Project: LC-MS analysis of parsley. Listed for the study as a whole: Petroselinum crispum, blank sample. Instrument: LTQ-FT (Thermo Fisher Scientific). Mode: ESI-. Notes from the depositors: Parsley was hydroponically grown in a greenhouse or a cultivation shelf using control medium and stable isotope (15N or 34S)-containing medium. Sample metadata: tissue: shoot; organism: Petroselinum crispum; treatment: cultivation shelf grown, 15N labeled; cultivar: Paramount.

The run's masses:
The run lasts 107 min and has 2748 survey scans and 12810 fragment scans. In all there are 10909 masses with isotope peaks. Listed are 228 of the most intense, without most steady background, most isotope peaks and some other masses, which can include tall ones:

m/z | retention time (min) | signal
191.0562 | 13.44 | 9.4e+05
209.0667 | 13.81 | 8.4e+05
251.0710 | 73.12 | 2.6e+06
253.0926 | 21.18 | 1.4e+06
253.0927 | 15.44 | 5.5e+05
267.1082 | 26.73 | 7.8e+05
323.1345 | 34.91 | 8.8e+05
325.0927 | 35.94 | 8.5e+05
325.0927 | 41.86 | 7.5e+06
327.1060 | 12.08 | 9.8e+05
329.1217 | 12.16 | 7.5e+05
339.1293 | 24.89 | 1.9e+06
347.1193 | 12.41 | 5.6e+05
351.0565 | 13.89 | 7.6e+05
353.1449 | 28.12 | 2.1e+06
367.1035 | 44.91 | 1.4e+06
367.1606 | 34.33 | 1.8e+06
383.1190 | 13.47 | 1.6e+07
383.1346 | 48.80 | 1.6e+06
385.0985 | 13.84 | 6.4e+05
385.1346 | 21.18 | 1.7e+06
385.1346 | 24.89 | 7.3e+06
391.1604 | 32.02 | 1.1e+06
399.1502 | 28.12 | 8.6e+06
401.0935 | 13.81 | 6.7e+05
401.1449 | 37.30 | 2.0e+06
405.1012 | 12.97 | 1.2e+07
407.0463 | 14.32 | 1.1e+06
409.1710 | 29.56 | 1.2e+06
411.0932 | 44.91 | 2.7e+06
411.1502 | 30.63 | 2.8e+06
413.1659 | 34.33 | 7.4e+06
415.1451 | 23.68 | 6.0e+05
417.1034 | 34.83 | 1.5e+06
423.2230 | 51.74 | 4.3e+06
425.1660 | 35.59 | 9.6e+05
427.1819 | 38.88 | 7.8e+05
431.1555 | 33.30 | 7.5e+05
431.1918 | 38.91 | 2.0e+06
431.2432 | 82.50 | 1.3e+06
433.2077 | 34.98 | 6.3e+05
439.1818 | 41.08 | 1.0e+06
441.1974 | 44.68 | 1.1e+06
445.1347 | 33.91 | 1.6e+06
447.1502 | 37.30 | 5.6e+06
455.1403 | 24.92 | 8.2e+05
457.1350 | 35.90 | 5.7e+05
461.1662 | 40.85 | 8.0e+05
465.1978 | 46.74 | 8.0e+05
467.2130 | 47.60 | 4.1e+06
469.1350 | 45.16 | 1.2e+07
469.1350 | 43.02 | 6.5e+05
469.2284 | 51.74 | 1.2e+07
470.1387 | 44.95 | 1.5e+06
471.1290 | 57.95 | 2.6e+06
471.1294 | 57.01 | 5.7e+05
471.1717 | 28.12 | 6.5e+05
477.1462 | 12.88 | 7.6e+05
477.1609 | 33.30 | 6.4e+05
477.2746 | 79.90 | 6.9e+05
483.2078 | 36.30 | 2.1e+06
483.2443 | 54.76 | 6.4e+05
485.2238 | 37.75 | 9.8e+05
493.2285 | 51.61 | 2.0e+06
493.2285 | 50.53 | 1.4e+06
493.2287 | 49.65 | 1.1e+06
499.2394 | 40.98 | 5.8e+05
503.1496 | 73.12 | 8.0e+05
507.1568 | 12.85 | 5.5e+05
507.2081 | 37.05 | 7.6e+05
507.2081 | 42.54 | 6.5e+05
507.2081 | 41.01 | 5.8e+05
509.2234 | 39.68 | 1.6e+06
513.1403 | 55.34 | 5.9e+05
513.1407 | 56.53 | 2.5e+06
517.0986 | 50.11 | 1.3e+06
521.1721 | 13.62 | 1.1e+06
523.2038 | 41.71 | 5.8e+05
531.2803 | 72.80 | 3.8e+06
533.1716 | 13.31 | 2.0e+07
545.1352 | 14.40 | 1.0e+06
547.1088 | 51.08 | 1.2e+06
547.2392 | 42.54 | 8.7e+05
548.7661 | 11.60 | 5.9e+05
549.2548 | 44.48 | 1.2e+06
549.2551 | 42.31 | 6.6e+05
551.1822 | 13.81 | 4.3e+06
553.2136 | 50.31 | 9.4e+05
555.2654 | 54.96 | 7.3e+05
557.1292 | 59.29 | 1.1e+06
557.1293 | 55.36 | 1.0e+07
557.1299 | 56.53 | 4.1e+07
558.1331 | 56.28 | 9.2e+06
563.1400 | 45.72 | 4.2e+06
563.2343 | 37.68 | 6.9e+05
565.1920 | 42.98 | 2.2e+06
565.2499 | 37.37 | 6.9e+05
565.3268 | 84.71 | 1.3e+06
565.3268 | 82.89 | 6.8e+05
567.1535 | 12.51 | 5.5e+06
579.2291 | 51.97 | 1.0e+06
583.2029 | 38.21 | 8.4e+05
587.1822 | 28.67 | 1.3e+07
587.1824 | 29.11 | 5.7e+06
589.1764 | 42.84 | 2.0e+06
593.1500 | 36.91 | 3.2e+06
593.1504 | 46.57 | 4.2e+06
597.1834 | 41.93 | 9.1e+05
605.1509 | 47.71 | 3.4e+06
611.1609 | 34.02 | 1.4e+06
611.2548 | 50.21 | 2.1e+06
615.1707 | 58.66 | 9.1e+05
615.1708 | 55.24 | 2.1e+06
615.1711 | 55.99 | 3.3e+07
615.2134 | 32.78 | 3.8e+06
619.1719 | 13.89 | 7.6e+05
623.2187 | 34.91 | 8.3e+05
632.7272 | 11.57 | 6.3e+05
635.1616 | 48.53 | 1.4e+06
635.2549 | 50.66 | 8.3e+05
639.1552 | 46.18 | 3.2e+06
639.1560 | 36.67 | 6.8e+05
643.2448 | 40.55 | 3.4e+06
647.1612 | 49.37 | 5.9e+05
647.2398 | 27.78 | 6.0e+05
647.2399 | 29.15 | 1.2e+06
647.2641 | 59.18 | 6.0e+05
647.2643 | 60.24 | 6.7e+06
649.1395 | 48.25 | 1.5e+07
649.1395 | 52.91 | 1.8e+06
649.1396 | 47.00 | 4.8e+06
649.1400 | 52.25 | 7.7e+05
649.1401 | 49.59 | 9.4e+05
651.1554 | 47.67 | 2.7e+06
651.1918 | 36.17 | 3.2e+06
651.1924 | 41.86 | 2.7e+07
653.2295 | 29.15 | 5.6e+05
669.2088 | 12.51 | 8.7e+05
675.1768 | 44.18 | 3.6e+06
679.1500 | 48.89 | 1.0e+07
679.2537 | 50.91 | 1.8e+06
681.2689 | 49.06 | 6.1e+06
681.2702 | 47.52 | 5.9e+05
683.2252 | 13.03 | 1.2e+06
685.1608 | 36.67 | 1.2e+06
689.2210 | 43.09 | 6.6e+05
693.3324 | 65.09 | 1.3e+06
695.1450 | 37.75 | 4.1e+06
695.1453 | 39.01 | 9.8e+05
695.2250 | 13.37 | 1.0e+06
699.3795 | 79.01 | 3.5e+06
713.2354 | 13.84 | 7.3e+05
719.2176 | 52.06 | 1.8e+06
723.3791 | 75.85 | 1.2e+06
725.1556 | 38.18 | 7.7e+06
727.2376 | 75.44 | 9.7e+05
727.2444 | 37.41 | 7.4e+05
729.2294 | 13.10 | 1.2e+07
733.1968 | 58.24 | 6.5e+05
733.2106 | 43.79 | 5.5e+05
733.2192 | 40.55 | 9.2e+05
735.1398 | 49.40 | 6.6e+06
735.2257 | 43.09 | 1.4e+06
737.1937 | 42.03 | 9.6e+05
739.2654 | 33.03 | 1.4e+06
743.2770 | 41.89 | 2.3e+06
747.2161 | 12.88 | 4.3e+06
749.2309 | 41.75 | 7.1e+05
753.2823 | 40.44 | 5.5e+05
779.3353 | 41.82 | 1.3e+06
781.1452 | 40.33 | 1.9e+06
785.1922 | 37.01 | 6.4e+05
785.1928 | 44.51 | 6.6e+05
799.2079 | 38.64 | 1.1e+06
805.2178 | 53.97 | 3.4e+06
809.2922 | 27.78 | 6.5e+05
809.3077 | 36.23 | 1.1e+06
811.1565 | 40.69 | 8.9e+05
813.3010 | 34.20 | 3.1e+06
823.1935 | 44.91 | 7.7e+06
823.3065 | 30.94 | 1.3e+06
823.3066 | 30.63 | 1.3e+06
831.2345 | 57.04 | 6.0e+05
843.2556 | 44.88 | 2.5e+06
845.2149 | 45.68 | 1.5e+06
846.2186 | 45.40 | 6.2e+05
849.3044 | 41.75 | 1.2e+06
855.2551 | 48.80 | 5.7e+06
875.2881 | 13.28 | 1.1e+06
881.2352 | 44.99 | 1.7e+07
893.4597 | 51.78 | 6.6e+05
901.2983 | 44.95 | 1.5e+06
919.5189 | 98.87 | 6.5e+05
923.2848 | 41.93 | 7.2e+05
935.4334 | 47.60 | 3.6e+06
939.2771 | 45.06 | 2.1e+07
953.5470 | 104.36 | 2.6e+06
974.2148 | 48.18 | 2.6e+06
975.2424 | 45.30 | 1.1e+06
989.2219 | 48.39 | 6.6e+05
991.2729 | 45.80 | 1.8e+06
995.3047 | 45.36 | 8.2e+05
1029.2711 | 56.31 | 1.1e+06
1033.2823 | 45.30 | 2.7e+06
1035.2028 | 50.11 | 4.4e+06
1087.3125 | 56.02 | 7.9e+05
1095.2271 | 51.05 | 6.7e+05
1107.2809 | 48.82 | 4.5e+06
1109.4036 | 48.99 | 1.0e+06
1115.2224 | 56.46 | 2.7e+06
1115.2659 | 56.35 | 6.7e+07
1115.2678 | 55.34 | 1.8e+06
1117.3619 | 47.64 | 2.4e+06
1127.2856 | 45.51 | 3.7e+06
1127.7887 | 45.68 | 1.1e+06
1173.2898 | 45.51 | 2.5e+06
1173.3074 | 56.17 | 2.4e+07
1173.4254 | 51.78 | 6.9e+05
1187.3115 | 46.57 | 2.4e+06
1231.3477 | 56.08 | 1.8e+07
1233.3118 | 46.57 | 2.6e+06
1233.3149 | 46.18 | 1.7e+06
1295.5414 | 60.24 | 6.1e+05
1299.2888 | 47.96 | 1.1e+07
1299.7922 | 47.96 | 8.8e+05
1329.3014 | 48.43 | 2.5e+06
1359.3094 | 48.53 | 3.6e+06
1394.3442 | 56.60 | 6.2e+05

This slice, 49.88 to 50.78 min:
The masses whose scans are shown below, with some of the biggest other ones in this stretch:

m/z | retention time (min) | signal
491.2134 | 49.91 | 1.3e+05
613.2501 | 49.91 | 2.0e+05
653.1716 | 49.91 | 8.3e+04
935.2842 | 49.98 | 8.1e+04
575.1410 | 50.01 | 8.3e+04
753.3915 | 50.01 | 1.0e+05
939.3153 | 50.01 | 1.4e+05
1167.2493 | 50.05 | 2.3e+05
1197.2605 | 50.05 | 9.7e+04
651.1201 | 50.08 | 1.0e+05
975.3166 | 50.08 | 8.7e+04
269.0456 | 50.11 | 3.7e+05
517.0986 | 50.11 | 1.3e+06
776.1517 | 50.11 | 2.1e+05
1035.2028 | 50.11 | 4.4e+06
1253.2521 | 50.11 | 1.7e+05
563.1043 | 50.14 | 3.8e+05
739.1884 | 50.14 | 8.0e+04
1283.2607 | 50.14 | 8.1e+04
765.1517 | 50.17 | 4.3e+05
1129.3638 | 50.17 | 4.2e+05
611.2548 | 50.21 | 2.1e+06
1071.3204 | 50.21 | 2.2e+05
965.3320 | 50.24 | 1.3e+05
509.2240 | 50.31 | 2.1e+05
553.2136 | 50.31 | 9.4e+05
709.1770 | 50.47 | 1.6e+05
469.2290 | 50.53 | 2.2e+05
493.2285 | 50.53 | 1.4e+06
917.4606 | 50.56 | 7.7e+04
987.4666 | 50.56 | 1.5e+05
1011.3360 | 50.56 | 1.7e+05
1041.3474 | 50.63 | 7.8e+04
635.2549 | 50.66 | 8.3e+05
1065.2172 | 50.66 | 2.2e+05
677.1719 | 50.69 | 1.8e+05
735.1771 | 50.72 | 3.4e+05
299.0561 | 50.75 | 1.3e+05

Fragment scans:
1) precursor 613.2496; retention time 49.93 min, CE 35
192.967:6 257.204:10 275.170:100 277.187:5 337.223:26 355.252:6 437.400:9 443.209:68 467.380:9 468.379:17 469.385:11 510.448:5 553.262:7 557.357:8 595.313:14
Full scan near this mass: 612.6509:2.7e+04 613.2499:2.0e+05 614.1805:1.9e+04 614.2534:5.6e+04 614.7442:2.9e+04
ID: Ion formula probably C29H41O14-. Some main peaks are unassigned, so the spectrum may be mixed.

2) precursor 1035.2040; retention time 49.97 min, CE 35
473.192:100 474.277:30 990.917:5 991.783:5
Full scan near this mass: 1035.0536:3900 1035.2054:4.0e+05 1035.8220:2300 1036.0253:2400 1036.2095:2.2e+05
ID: Ion formula probably C48H43O26-.
Fragment ions: 473.192 C36H25O-

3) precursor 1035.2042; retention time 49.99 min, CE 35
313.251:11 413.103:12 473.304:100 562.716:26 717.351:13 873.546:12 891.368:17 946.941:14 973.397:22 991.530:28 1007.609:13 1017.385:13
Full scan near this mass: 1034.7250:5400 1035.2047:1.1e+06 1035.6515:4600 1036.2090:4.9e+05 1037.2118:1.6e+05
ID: Ion formula probably C48H43O26-. Some main peaks are unassigned, so the spectrum may be mixed.

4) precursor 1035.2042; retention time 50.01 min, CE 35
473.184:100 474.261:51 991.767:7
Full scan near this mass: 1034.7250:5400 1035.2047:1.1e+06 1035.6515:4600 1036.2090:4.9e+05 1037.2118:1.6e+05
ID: Ion formula probably C48H43O26-.
Fragment ions: 473.184 C25H29O9-

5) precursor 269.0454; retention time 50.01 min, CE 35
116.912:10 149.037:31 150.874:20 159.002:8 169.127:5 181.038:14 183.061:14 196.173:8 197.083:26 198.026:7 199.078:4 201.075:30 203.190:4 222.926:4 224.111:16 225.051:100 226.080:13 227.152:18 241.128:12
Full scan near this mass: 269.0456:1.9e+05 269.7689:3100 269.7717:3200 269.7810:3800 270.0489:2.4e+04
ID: Ion formula probably C15H9O5-. Some main peaks are unassigned, so the spectrum may be mixed.

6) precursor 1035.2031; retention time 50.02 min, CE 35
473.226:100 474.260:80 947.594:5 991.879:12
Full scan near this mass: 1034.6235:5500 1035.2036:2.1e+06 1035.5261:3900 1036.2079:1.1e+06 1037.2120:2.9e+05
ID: Ion formula probably C48H43O26-.
Fragment ions: 473.226 C37H29-

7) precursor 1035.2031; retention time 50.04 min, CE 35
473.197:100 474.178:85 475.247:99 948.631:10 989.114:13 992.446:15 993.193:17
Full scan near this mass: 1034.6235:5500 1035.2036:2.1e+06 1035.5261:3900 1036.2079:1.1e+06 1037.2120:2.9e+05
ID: Ion formula probably C48H43O26-.

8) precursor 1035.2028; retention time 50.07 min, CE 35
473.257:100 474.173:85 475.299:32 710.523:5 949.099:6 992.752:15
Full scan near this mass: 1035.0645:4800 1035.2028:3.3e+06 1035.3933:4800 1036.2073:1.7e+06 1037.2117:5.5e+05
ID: Ion formula probably C48H43O26-.

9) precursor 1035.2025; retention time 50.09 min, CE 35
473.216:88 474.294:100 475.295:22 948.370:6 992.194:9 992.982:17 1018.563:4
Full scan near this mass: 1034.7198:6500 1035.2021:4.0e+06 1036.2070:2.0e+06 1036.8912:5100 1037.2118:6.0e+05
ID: Ion formula probably C48H43O26-.

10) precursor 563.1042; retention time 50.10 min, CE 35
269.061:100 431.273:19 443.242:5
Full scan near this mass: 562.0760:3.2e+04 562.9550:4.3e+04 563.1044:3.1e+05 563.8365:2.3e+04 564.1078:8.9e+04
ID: Formula candidates: C25H23O15-, score 0.65. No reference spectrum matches.

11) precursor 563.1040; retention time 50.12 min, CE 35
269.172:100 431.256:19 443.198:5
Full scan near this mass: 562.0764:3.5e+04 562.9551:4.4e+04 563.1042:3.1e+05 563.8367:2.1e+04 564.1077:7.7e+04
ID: Formula candidates: C17H29N2O15P2-, score 0.16. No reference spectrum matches.

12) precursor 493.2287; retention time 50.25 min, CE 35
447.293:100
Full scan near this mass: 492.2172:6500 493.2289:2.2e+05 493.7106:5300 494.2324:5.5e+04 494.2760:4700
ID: Ion formula probably C22H37O12-. A better scan would help confirm this. Some main peaks are unassigned, so the spectrum may be mixed.

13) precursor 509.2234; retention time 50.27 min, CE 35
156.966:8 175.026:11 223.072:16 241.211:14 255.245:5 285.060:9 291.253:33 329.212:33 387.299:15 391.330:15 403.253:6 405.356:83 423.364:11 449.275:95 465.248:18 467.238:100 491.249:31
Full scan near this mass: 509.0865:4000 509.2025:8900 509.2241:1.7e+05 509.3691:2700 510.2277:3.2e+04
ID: Ion formula probably C22H37O13-. Some main peaks are unassigned, so the spectrum may be mixed.

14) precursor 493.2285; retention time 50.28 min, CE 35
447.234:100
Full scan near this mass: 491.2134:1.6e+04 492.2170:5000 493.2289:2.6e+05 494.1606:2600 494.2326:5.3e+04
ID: Ion formula probably C22H37O12-. A better scan would help confirm this. Some main peaks are unassigned, so the spectrum may be mixed.

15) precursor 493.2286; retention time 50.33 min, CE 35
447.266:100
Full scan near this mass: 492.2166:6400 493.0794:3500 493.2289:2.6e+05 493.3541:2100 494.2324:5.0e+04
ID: Ion formula probably C22H37O12-. A better scan would help confirm this. Some main peaks are unassigned, so the spectrum may be mixed.

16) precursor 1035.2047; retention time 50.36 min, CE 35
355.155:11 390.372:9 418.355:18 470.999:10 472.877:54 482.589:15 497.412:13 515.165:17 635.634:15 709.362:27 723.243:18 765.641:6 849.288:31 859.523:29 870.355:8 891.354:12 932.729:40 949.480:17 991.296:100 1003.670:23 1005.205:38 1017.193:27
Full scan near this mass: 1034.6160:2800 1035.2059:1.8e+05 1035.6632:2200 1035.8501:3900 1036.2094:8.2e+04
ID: Ion formula probably C48H43O26-. A better scan would help confirm this. Some main peaks are unassigned, so the spectrum may be mixed.

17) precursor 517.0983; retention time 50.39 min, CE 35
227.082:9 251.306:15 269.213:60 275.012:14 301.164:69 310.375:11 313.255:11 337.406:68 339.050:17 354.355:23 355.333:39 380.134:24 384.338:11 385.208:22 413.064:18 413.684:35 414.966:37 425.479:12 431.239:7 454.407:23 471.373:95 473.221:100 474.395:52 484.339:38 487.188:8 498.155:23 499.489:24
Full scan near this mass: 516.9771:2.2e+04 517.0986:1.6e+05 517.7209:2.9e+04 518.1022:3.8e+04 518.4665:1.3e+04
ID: Ion formula probably C24H21O13-. Some main peaks are unassigned, so the spectrum may be mixed.

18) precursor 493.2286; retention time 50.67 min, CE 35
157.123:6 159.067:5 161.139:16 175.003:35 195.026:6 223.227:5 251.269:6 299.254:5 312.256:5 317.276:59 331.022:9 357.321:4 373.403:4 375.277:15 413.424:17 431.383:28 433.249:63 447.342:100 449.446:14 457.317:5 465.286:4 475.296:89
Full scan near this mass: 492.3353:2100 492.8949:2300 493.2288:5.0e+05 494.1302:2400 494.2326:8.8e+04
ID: Ion formula probably C22H37O12-. Some main peaks are unassigned, so the spectrum may be mixed.

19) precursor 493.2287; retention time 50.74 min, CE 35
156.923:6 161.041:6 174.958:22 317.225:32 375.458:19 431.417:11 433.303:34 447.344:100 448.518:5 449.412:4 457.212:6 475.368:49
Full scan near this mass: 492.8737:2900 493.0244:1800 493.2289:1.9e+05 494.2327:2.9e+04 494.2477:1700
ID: Ion formula probably C22H37O12-. Another ion of the same compound would help confirm this. Some main peaks are unassigned, so the spectrum may be mixed.

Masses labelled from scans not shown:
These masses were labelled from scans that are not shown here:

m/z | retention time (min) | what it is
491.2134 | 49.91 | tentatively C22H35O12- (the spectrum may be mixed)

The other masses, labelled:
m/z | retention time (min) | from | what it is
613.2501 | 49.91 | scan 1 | tentatively C29H41O14- (the spectrum may be mixed)
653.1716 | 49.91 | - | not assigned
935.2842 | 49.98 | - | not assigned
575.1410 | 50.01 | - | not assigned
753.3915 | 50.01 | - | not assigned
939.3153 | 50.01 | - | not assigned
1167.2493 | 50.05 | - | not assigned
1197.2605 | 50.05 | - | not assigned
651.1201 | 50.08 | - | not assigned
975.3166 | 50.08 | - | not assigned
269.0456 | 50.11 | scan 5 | tentatively C15H9O5- (the spectrum may be mixed)
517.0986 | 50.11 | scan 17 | tentatively C24H21O13- (the spectrum may be mixed)
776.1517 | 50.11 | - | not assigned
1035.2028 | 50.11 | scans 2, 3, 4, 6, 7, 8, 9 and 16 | tentatively C48H43O26-
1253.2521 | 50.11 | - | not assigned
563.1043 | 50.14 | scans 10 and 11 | not assigned
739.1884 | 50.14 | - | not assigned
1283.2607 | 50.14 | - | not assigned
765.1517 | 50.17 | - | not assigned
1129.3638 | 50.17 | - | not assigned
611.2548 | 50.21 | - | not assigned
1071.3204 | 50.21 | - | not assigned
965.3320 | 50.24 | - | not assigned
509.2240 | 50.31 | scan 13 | tentatively C22H37O13- (the spectrum may be mixed)
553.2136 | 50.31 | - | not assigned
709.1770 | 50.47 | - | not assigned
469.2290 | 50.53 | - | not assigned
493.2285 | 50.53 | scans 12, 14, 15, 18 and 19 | tentatively C22H37O12- (the spectrum may be mixed)
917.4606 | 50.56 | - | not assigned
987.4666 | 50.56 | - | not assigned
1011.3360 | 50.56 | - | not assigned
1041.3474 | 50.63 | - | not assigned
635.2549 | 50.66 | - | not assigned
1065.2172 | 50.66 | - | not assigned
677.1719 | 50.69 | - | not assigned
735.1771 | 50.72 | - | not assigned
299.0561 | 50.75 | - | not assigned